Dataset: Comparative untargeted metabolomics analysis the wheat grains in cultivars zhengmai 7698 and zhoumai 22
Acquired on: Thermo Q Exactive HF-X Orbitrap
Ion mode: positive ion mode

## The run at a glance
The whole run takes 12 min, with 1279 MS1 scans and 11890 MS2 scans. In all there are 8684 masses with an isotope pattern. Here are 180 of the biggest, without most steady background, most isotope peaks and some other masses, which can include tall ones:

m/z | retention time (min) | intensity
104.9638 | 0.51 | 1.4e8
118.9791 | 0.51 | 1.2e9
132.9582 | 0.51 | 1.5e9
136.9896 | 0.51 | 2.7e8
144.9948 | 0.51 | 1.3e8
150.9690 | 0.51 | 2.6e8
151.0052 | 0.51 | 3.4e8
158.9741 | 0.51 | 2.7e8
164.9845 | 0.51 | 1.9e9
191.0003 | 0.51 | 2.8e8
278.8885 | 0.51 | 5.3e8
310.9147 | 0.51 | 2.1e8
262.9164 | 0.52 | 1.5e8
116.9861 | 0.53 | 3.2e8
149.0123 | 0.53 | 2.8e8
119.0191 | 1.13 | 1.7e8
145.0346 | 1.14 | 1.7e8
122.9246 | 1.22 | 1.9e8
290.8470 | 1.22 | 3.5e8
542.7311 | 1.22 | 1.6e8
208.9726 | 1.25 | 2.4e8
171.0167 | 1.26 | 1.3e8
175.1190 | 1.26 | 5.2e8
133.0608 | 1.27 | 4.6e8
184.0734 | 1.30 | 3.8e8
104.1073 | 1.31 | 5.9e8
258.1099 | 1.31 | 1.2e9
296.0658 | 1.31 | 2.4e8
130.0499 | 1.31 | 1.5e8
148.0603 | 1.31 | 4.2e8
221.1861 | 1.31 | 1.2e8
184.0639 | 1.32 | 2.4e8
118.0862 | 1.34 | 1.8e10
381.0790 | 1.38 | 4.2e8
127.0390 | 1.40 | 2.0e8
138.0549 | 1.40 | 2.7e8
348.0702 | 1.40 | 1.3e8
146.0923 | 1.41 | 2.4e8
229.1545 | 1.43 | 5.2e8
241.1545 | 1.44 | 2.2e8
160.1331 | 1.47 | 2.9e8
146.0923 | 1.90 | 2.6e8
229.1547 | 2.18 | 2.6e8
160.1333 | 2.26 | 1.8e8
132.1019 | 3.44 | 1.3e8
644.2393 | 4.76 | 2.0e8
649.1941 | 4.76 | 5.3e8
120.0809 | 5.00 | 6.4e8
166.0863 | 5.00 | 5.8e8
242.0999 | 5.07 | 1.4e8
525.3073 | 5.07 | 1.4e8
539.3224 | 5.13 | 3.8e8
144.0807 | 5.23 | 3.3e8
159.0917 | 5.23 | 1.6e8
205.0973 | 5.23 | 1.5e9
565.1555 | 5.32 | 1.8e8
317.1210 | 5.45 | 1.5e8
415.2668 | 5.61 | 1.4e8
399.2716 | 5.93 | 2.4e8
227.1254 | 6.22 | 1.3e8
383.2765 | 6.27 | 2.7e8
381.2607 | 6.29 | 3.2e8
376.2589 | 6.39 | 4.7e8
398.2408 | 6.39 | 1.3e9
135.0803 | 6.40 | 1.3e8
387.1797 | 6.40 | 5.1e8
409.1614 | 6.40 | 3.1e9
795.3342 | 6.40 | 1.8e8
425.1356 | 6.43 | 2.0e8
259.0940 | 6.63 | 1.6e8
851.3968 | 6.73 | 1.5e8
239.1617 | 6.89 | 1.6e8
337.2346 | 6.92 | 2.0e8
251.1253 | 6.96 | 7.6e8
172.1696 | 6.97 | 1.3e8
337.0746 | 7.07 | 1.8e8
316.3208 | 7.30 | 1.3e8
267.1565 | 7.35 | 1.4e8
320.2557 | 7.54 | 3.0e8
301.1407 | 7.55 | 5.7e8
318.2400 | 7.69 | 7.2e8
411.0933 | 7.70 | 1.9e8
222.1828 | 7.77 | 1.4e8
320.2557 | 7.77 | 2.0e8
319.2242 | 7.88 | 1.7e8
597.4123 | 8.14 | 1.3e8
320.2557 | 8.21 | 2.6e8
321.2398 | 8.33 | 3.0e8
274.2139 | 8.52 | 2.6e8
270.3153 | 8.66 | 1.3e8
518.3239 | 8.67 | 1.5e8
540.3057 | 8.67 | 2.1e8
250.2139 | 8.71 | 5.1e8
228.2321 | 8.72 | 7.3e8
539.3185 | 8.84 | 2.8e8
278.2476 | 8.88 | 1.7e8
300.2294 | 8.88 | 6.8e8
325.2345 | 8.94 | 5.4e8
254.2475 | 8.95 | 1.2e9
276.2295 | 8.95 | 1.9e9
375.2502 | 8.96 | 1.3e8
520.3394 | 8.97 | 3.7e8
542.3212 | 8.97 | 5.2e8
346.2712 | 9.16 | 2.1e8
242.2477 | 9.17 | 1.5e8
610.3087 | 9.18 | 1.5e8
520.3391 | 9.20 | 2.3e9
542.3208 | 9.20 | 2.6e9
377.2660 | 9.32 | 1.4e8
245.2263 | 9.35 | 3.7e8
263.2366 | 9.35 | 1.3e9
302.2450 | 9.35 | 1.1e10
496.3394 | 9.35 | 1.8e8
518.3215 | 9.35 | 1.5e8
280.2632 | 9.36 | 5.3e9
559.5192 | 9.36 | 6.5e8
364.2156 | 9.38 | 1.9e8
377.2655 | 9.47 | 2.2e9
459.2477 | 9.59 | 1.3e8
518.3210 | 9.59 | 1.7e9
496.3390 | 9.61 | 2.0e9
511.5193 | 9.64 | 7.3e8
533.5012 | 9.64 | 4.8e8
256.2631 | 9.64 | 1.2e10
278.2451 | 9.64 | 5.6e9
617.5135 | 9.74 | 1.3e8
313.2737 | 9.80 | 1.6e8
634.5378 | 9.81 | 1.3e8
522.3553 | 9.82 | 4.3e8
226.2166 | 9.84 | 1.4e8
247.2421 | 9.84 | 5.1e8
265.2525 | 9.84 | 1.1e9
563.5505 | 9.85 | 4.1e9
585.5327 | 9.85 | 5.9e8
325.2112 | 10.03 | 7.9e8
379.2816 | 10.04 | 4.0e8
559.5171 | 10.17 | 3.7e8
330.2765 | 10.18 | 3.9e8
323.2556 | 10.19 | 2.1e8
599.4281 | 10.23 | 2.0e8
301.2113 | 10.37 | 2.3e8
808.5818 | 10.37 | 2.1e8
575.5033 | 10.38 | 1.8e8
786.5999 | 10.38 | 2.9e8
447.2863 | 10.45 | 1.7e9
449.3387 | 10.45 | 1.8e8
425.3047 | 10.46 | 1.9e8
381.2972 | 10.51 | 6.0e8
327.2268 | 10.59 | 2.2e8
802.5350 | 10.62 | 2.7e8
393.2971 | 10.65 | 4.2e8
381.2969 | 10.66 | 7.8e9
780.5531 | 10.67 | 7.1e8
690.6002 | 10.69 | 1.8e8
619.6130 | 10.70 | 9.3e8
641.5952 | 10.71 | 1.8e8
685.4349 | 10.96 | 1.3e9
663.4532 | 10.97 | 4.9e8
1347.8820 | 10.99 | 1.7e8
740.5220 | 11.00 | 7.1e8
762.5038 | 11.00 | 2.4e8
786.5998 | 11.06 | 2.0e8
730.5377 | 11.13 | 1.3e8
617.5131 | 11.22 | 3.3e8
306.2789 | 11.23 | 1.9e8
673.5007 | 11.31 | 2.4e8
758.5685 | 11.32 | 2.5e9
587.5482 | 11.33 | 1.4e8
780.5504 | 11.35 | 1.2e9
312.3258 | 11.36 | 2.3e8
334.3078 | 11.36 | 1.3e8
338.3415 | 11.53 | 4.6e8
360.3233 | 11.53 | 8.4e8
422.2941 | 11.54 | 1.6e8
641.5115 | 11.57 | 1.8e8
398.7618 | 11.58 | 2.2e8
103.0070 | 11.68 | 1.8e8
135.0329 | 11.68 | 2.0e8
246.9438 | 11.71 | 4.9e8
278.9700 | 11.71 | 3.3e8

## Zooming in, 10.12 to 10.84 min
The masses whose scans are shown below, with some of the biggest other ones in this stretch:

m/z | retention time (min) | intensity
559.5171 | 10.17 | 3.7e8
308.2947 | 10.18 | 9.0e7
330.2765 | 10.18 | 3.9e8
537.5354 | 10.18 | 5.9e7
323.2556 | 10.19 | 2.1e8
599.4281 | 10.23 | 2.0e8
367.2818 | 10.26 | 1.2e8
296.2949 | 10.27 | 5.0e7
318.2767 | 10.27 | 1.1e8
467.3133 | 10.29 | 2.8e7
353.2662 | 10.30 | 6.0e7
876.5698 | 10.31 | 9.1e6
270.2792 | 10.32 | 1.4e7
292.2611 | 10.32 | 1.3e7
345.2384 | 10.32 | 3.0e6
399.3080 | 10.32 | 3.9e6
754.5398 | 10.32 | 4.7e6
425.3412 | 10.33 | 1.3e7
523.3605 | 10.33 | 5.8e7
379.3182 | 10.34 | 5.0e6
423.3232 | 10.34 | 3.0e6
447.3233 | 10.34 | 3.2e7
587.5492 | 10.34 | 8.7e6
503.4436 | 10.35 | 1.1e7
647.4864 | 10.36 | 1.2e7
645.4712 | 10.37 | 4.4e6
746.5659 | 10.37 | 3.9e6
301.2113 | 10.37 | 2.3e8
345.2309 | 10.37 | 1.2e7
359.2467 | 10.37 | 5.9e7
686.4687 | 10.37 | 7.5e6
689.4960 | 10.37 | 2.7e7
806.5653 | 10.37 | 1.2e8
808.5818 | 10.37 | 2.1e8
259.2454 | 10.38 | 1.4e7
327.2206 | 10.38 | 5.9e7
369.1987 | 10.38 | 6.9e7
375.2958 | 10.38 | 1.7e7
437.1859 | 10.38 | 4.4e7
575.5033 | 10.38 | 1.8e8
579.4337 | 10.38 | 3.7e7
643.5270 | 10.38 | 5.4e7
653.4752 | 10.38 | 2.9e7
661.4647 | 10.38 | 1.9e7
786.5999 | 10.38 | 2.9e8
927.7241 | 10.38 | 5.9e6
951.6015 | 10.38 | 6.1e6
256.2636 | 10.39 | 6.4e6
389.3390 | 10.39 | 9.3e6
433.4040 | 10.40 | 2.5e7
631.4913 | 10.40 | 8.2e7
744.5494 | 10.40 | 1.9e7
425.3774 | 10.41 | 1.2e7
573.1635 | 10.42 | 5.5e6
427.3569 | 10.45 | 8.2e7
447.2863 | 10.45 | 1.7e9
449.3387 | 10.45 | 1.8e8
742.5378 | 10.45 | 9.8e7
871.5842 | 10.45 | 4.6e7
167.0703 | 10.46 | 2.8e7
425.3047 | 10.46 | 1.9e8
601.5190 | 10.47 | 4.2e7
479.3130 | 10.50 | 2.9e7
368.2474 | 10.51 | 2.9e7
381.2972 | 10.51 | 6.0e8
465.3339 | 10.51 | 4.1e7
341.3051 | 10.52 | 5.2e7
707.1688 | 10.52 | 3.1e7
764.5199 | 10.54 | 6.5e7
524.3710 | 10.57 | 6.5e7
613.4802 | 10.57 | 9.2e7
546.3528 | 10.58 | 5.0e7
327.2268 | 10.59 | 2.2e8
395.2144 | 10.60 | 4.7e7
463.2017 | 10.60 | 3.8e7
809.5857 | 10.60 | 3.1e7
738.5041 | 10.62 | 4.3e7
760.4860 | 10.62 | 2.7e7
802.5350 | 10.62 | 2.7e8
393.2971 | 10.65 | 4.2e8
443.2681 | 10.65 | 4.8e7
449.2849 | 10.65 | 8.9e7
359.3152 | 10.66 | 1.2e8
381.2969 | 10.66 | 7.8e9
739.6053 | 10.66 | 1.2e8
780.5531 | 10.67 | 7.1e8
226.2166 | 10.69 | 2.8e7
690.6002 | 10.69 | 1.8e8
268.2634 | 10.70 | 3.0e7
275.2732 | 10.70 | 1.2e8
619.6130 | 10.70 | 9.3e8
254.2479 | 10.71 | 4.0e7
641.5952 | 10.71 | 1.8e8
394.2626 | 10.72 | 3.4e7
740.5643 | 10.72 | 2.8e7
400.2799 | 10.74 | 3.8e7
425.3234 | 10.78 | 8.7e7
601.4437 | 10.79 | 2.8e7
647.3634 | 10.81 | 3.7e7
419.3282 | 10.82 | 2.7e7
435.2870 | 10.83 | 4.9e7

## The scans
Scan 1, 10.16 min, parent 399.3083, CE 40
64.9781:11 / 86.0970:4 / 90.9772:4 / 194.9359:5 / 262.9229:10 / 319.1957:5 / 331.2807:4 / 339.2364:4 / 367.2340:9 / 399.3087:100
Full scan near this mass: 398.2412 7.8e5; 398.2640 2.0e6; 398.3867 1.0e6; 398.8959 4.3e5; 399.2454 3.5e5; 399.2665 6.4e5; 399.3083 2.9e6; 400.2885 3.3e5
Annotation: Fragments with one fitting formula: 86.0970 C5H12N+.

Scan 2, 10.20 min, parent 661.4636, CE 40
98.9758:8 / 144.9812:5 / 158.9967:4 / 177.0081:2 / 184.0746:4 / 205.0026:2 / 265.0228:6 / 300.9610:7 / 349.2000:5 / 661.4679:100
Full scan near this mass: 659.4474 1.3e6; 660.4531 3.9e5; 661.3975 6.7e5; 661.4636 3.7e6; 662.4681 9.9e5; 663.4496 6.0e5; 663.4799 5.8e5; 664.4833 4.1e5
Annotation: No annotation.

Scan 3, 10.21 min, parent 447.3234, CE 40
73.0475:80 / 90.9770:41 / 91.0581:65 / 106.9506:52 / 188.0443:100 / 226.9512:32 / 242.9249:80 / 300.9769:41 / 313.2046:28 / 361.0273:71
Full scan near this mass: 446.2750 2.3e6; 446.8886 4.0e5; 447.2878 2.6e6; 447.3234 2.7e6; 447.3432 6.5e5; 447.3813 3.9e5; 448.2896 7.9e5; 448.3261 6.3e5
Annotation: Tentative composition C29H44NaO2+. Another ion of the same compound would help confirm this. The spectrum may be mixed.

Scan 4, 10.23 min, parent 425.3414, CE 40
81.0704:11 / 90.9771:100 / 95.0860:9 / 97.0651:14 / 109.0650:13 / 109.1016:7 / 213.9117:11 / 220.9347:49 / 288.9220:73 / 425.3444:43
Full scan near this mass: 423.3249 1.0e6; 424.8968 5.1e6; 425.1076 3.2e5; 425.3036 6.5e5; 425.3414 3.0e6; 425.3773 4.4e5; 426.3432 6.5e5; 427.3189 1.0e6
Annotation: Tentative composition C29H45O2+. This scan alone may not settle the call. Much of the strong signal is not assigned to this ion. The spectrum may be mixed.

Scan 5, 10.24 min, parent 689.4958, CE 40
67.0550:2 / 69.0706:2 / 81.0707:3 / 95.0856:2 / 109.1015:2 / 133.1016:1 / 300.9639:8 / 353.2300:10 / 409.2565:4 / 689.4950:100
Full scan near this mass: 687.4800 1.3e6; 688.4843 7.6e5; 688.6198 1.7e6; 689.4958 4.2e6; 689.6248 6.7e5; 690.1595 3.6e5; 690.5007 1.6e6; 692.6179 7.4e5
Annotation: C39H70NaO8+; most likely C39H70O8 as [M+Na]+. No structure assigned. Confidence 0.83.
Assigned peaks: m/z 67.0550 C5H7+; m/z 69.0706 C5H9+; m/z 81.0707 C6H9+; m/z 95.0856 C7H11+; m/z 109.1015 C8H13+; m/z 133.1016 C10H13+; m/z 353.2300 C18H34NaO5+; m/z 409.2565 C21H38NaO6+; m/z 689.4950 precursor

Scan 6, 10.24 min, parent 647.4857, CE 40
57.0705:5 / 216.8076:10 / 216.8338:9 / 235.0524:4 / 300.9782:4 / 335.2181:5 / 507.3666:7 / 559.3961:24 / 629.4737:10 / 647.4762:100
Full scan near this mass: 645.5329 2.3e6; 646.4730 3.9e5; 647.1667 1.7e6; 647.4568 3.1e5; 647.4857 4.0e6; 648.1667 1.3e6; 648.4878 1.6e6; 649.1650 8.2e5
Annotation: Fragments with one fitting formula: 57.0705 C4H9+.

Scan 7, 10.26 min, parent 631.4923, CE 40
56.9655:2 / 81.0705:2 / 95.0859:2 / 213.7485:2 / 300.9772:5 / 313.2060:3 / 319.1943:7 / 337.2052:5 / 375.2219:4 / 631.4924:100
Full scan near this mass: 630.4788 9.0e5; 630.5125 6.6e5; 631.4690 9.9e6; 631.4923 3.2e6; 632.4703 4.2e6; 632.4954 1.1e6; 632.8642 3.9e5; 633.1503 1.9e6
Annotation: The ion is C37H68NaO6+. This scan alone may not settle the call. The spectrum may be mixed.

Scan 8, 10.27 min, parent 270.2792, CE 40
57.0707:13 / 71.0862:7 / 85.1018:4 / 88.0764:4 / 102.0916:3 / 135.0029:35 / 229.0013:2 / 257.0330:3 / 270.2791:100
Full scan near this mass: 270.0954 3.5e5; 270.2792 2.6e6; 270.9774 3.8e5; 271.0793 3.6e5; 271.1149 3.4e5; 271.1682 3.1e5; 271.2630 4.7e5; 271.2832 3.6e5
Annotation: C17H36NO+; most likely C17H35NO as [M+H]+. No structure assigned.

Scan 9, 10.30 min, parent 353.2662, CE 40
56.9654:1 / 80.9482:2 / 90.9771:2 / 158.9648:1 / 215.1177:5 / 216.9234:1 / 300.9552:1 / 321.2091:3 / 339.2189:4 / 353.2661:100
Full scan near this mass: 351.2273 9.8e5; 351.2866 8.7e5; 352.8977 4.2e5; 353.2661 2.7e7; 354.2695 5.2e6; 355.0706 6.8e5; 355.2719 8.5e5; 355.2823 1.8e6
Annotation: Tentative composition C19H38NaO4+. This scan alone may not settle the call.

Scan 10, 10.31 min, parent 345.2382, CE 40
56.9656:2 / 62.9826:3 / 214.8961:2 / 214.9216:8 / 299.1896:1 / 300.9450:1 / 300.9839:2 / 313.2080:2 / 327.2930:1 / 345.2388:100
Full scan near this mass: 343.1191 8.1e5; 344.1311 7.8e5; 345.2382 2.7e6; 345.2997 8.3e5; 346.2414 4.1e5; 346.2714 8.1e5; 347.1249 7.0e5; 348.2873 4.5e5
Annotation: Unknown.

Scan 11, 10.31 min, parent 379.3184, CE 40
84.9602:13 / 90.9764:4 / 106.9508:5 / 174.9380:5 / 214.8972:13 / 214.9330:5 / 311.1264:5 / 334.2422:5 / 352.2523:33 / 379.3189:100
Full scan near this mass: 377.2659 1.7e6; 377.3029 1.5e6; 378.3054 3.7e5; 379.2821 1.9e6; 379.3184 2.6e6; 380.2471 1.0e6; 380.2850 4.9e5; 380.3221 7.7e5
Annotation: Unassigned.

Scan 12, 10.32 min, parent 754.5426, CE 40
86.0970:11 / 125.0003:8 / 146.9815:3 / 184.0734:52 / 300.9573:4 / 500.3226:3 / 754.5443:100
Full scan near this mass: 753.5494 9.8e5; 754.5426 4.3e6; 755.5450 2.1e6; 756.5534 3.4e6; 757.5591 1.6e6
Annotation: Tentatively the lipid PC 34:4 (C42H76NO8P, [M+H]+). Confidence 0.64.
Assigned peaks: m/z 86.0970 C5H12N+; m/z 125.0003 C2H6O4P+; m/z 184.0734 C5H15NO4P+; m/z 754.5443 precursor

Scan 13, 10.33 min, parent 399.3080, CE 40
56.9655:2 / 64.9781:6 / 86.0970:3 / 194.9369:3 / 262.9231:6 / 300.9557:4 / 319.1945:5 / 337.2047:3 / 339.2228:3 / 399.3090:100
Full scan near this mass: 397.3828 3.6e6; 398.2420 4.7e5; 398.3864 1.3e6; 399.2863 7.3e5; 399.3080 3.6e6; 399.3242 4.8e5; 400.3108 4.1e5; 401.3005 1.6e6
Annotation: Fragments with one fitting formula: 86.0970 C5H12N+.

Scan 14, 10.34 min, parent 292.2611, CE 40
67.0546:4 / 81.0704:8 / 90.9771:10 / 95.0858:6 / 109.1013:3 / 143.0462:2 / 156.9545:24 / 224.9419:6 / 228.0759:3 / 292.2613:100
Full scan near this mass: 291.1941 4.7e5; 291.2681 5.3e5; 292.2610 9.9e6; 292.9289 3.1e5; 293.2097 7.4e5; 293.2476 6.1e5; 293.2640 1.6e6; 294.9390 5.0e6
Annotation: Comes out with scan 8, and together they fit one molecule, C17H35NO, as [M+H]+ there and [M+Na]+ here. The ion is then C17H35NNaO+.

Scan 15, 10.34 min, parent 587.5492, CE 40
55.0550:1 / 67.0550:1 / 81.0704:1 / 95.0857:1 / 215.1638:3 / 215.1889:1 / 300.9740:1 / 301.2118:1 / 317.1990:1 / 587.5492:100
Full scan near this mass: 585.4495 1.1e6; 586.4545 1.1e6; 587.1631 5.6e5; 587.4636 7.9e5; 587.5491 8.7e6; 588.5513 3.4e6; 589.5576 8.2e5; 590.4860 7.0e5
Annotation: C36H72N2NaO2+; most likely C36H72N2O2 as [M+Na]+. No structure assigned. Another ion of the same compound would help confirm this. Confidence 0.77.
Assigned peaks: m/z 55.0550 C4H7+; m/z 67.0550 C5H7+; m/z 81.0704 C6H9+; m/z 95.0857 C7H11+; m/z 587.5492 precursor

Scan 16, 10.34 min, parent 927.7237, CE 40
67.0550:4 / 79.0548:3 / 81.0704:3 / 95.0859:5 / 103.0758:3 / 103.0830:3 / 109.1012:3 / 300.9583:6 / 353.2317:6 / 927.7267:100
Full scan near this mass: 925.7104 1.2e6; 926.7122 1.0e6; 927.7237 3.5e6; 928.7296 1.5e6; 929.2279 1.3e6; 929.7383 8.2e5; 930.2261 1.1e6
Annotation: Tentative composition C55H100NaO9+. Confidence 0.73.
Assigned peaks: m/z 67.0550 C5H7+; m/z 79.0548 C6H7+; m/z 81.0704 C6H9+; m/z 95.0859 C7H11+; m/z 103.0758 C5H11O2+; m/z 109.1012 C8H13+; m/z 927.7267 precursor

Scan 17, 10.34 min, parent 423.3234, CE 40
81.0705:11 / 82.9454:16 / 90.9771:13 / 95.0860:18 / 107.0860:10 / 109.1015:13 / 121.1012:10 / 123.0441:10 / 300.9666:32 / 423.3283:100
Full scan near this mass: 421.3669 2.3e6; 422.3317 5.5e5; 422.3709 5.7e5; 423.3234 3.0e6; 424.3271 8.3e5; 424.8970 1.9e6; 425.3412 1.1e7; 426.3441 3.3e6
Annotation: Fragments with one fitting formula: 121.1012 C9H13+, 109.1015 C8H13+, 107.0860 C8H11+, 95.0860 C7H11+, 81.0705 C6H9+.

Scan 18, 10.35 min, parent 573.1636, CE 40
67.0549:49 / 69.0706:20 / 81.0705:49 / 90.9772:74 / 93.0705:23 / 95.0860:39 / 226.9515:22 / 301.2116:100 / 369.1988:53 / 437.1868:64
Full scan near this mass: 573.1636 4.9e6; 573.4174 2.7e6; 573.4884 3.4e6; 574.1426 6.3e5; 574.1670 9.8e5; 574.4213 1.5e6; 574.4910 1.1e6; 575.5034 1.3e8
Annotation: Fragments with one fitting formula: 95.0860 C7H11+, 93.0705 C7H9+, 81.0705 C6H9+, 69.0706 C5H9+, 67.0549 C5H7+. The spectrum may be mixed.

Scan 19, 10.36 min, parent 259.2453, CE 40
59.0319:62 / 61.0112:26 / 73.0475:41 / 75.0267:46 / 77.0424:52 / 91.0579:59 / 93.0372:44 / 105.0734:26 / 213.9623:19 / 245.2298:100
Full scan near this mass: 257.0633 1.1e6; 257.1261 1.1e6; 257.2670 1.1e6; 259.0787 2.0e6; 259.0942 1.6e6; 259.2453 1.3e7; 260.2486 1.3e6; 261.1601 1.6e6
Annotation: No annotation.

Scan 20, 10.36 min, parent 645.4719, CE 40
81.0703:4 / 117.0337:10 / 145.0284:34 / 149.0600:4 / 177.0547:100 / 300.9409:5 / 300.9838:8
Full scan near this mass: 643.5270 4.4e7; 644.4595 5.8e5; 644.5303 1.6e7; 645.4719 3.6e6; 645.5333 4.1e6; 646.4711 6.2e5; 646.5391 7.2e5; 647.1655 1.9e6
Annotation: Tentative composition C39H65O7+. Confidence 0.87. The spectrum may be mixed.
Assigned peaks: m/z 81.0703 C6H9+; m/z 117.0337 C8H5O+; m/z 145.0284 C9H5O2+; m/z 149.0600 C9H9O2+; m/z 177.0547 C10H9O3+

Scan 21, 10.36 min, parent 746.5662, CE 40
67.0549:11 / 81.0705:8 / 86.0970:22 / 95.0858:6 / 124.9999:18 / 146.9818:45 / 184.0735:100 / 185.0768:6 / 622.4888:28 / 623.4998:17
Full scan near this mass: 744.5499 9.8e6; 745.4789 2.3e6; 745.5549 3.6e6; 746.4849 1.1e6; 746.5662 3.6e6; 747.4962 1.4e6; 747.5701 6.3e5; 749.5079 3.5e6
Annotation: Tentatively the lipid PC 33:1 (C41H80NO8P, [M+H]+). Confidence 0.69.
Assigned peaks: m/z 67.0549 C5H7+; m/z 81.0705 C6H9+; m/z 86.0970 C5H12N+; m/z 95.0858 C7H11+; m/z 124.9999 C2H6O4P+; m/z 184.0735 C5H15NO4P+; m/z 623.4998 C34H72O7P+

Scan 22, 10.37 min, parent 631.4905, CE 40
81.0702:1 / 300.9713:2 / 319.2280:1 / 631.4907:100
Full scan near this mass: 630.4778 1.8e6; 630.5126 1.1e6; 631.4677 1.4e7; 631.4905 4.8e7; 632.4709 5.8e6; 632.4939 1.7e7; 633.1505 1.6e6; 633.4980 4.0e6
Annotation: The ion is C37H68NaO6+. This scan alone may not settle the call.

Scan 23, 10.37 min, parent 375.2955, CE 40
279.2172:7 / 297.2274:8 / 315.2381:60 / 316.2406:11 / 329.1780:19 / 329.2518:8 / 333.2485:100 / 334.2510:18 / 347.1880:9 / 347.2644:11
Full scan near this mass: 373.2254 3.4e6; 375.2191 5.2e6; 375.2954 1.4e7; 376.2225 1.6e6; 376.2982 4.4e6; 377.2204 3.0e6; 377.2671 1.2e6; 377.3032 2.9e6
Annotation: Mass differences fit C2H4 to 347.2644, C3H6 to 333.2485.

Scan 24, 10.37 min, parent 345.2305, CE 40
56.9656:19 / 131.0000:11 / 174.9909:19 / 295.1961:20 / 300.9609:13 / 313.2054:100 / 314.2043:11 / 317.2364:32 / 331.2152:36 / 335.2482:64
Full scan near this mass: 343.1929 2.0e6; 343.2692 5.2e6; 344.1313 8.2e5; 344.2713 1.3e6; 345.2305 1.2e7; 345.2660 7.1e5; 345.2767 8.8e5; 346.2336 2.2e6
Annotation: Mass differences fit CO to 317.2364, CH4O to 313.2054.

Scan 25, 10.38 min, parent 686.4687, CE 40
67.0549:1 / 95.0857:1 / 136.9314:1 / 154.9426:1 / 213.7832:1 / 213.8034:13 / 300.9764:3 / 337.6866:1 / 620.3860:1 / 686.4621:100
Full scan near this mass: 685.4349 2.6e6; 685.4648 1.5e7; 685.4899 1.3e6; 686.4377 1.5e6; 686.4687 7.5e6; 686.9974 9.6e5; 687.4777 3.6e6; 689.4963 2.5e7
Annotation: Fragments with one fitting formula: 95.0857 C7H11+, 67.0549 C5H7+.

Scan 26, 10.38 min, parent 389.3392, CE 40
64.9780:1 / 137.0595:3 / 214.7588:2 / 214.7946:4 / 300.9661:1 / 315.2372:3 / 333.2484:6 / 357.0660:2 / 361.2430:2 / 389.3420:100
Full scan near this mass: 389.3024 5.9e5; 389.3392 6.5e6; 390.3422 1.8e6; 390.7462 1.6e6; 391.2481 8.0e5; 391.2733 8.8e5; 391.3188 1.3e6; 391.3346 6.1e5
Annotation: Unassigned.

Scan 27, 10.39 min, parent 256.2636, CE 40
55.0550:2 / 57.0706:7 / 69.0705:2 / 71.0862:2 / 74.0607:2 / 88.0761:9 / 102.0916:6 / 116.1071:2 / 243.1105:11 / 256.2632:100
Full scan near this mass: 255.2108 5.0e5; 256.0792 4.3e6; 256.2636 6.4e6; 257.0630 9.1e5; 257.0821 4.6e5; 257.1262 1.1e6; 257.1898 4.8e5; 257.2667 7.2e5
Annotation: Likely Palmitamide, CCCCCCCCCCCCCCCC(N)=O or a close isomer (C16H33NO, [M+H]+). Confidence 0.84.
Assigned peaks: m/z 55.0550 C4H7+; m/z 57.0706 C4H9+; m/z 69.0705 C5H9+; m/z 71.0862 C5H11+; m/z 74.0607 C3H8NO+; m/z 88.0761 C4H10NO+; m/z 102.0916 C5H12NO+; m/z 116.1071 C6H14NO+; m/z 256.2632 precursor

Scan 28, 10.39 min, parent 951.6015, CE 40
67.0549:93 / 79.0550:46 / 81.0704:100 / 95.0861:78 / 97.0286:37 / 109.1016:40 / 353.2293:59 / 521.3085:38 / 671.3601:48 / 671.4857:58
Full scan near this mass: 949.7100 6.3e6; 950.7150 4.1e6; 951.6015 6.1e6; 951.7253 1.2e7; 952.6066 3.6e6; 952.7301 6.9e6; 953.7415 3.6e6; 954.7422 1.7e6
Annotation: Fragments with one fitting formula: 109.1016 C8H13+, 97.0286 C5H5O2+, 95.0861 C7H11+, 81.0704 C6H9+, 79.0550 C6H7+, 67.0549 C5H7+. The spectrum may be mixed.

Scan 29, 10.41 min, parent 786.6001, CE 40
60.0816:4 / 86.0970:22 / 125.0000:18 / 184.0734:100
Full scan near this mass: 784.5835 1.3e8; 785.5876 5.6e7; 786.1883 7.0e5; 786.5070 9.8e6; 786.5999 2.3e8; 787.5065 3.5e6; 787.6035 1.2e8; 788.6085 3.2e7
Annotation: phosphatidylcholine; PC 36:2; C44H84NO8P; [M+H]+.
Assigned peaks: m/z 60.0816 C3H10N+; m/z 86.0970 C5H12N+; m/z 125.0000 C2H6O4P+; m/z 184.0734 C5H15NO4P+

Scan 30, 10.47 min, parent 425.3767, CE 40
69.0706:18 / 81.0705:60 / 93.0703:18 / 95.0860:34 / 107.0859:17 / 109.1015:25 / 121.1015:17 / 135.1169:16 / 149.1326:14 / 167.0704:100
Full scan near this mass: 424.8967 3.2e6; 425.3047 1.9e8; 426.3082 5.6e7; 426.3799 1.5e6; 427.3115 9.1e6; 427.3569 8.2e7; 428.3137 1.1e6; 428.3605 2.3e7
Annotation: Fragments with one fitting formula: 149.1326 C11H17+, 135.1169 C10H15+, 121.1015 C9H13+, 109.1015 C8H13+, 107.0859 C8H11+, 95.0860 C7H11+, 93.0703 C7H9+, 81.0705 C6H9+, 69.0706 C5H9+. The spectrum may be mixed.

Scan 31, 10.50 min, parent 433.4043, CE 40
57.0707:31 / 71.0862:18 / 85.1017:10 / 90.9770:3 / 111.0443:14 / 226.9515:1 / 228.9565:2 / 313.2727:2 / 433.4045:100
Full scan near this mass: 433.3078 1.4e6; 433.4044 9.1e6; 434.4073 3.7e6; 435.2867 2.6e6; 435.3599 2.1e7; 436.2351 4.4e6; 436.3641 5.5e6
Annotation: C29H53O2+; most likely C29H52O2 as [M+H]+. No structure assigned. Confidence 0.80.
Assigned peaks: m/z 57.0707 C4H9+; m/z 71.0862 C5H11+; m/z 85.1017 C6H13+; m/z 111.0443 C6H7O2+; m/z 433.4045 precursor

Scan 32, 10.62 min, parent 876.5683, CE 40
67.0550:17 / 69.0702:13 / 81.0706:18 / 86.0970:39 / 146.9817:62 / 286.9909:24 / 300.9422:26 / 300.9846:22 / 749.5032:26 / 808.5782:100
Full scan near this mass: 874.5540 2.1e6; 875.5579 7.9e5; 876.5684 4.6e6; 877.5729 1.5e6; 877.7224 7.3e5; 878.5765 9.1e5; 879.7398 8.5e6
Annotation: Fragments with one fitting formula: 86.0970 C5H12N+, 81.0706 C6H9+, 69.0702 C5H9+, 67.0550 C5H7+.

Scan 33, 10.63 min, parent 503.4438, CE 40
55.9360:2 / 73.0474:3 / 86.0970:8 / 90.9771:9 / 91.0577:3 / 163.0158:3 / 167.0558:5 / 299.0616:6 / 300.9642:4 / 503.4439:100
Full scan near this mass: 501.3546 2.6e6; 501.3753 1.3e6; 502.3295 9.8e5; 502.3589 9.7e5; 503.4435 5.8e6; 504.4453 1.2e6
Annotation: Reads as siloxane background ion. This scan alone may not settle the call. Confidence 0.93.

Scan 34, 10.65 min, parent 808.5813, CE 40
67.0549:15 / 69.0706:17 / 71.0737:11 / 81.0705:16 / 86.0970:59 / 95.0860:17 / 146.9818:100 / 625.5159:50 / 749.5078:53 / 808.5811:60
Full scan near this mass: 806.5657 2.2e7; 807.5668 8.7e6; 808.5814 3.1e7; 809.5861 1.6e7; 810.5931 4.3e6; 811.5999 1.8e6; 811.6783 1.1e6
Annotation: This mass peaks at the same time as that of scan 29, and the two masses fit one molecule, C44H84NO8P, as [M+H]+ there and [M+Na]+ here. The ion is then C44H84NNaO8P+.
Assigned peaks: m/z 67.0549 C5H7+; m/z 69.0706 C5H9+; m/z 81.0705 C6H9+; m/z 86.0970 C5H12N+; m/z 95.0860 C7H11+; m/z 146.9818 C2H5NaO4P+; m/z 749.5078 C41H75NaO8P+ (loss of C3H9N); m/z 808.5811 precursor

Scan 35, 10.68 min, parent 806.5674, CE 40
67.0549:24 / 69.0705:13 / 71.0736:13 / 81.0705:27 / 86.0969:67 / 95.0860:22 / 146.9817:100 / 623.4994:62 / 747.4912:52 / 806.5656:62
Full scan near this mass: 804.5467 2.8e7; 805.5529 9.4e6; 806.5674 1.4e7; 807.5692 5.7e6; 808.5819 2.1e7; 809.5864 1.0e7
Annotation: C44H82NNaO8P+; most likely C44H82NO8P as [M+Na]+. No structure assigned. Confidence 0.83.
Assigned peaks: m/z 67.0549 C5H7+; m/z 69.0705 C5H9+; m/z 81.0705 C6H9+; m/z 86.0969 C5H12N+; m/z 95.0860 C7H11+; m/z 146.9817 C2H5NaO4P+; m/z 806.5656 precursor

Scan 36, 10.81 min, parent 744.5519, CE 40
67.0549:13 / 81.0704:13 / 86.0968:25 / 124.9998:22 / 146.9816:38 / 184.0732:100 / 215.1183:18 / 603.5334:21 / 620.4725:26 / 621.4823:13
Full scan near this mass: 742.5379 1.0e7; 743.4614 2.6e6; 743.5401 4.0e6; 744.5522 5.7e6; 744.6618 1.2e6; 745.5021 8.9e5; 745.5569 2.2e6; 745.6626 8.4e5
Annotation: The ion is C41H79NO8P+. Confidence 0.99.
Assigned peaks: m/z 67.0549 C5H7+; m/z 81.0704 C6H9+; m/z 86.0968 C5H12N+; m/z 124.9998 C2H6O4P+; m/z 184.0732 C5H15NO4P+

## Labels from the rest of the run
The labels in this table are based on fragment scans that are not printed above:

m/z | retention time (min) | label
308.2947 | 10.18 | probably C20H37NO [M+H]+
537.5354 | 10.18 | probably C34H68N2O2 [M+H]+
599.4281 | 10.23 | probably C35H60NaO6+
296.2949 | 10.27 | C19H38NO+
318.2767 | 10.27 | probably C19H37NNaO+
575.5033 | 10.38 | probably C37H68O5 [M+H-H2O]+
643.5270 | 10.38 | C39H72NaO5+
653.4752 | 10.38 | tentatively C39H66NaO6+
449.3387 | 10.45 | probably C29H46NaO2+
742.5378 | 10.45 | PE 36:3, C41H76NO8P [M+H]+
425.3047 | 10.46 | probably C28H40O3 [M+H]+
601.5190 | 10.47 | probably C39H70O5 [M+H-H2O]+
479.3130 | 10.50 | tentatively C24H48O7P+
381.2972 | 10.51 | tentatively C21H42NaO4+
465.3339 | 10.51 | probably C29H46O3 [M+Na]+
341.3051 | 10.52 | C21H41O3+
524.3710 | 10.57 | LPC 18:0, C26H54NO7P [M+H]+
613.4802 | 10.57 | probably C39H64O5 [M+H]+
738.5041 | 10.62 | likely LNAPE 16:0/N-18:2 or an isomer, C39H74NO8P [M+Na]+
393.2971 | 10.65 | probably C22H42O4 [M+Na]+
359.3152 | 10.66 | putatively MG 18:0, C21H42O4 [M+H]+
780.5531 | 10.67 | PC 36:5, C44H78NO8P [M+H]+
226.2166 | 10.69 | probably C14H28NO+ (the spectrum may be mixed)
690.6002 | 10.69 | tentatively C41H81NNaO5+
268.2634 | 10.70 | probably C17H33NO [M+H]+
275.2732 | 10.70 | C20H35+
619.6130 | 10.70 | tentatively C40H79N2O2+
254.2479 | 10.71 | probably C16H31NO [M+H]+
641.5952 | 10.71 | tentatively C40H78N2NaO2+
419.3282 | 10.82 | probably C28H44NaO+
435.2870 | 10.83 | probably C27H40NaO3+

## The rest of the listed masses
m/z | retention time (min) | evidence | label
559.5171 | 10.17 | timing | probably [M+Na]+ of the molecule that gives 537.5354 (C34H68N2O2)
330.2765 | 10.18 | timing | probably [M+Na]+ of the molecule that gives 308.2947 (C20H37NO)
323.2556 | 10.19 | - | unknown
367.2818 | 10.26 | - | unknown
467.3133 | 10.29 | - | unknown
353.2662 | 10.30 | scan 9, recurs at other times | tentatively C19H38NaO4+ (perhaps background, or a peak's tail)
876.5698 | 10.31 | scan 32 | unknown
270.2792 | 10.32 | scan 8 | probably C17H35NO [M+H]+
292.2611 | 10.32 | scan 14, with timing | probably [M+Na]+ of the molecule that gives 270.2792 (C17H35NO)
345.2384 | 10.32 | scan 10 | unknown
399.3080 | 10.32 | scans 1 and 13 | unknown
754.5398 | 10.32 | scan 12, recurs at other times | tentatively PC 34:4, C42H76NO8P [M+H]+ (perhaps background, or a peak's tail)
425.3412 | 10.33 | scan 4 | tentatively C29H45O2+ (the spectrum may be mixed)
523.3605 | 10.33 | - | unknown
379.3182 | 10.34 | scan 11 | unknown
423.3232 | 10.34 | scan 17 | unknown
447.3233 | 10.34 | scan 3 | tentatively C29H44NaO2+ (the spectrum may be mixed)
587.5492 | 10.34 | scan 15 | probably C36H72N2O2 [M+Na]+
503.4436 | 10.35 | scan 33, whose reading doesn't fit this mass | unknown
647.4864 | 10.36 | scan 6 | unknown
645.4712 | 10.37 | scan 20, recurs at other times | tentatively C39H65O7+ (the spectrum may be mixed) (perhaps background, or a peak's tail)
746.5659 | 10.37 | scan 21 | tentatively PC 33:1, C41H80NO8P [M+H]+
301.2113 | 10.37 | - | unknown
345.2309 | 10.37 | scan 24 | unknown
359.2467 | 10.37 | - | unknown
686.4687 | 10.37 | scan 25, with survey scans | probably an isotope peak of 685.4648
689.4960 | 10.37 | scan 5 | probably C39H70O8 [M+Na]+
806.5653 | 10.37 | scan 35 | probably C44H82NO8P [M+Na]+
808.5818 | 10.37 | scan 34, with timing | probably [M+Na]+ of the molecule that gives 786.5999 (PC 36:2)
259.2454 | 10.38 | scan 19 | unknown
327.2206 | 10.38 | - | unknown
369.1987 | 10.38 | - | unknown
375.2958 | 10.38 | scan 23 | unknown
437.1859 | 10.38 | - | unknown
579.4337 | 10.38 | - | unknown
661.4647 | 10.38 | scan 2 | unknown
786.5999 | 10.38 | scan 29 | PC 36:2, C44H84NO8P [M+H]+
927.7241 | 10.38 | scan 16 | tentatively C55H100NaO9+
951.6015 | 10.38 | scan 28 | unknown
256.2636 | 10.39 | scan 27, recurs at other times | likely Palmitamide or an isomer, C16H33NO [M+H]+, usually a lab contaminant (perhaps background, or a peak's tail)
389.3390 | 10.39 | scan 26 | unknown
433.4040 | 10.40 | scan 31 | probably C29H52O2 [M+H]+
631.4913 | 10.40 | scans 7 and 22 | probably C37H68NaO6+ (the spectrum may be mixed)
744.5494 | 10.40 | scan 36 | C41H79NO8P+
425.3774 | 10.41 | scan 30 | unknown
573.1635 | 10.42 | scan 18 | unknown
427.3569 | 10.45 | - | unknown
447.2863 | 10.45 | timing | probably [M+Na]+ of the molecule that gives 425.3047 (C28H40O3)
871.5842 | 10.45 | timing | probably [2M+Na]+ of the molecule that gives 425.3047 (C28H40O3)
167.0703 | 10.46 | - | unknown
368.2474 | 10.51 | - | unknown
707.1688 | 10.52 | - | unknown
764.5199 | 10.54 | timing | probably [M+Na]+ of the molecule that gives 742.5378 (PE 36:3)
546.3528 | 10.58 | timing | probably [M+Na]+ of the molecule that gives 524.3710 (LPC 18:0)
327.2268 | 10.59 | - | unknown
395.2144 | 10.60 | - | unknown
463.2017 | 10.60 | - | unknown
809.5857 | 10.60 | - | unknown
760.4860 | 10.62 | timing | probably [M+2Na-H]+ of the molecule that gives 738.5041 (likely LNAPE 16:0/N-18:2 or an isomer)
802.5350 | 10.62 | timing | probably [M+Na]+ of the molecule that gives 780.5531 (PC 36:5)
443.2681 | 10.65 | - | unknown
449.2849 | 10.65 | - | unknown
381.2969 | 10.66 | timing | probably [M+Na]+ of the molecule that gives 359.3152 (putatively MG 18:0)
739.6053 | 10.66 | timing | probably [2M+Na]+ of the molecule that gives 359.3152 (putatively MG 18:0)
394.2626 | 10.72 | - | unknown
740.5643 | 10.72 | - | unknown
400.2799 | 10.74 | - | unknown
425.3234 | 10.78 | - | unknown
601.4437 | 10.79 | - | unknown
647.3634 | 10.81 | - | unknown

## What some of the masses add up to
- At 10.18 min, 2 masses probably come from one molecule, C20H37NO: 308.2947 [M+H]+ and 330.2765 [M+Na]+.
- At 10.18 min, 2 masses probably come from one molecule, C34H68N2O2: 537.5354 [M+H]+ and 559.5171 [M+Na]+.
- At 10.32 min, 2 masses probably come from one molecule, C17H35NO: 270.2792 [M+H]+ and 292.2611 [M+Na]+.
- At 10.38 min, 2 masses probably come from one molecule, PC 36:2 (C44H84NO8P): 786.5999 [M+H]+ and 808.5818 [M+Na]+.
- At 10.45 min, 2 masses probably come from one molecule, PE 36:3 (C41H76NO8P): 742.5378 [M+H]+ and 764.5199 [M+Na]+.
- At 10.46 min, 3 masses probably come from one molecule, C28H40O3: 425.3047 [M+H]+, 447.2863 [M+Na]+ and 871.5842 [2M+Na]+.
- At 10.57 min, 2 masses probably come from one molecule, LPC 18:0 (C26H54NO7P): 524.3710 [M+H]+ and 546.3528 [M+Na]+.
- At 10.62 min, 2 masses probably come from one molecule, likely LNAPE 16:0/N-18:2 or an isomer (C39H74NO8P): 738.5041 [M+Na]+ and 760.4860 [M+2Na-H]+.
- At 10.66 min, 3 masses probably come from one molecule, putatively MG 18:0 (C21H42O4): 359.3152 [M+H]+, 381.2969 [M+Na]+ and 739.6053 [2M+Na]+.
- At 10.67 min, 2 masses probably come from one molecule, PC 36:5 (C44H78NO8P): 780.5531 [M+H]+ and 802.5350 [M+Na]+.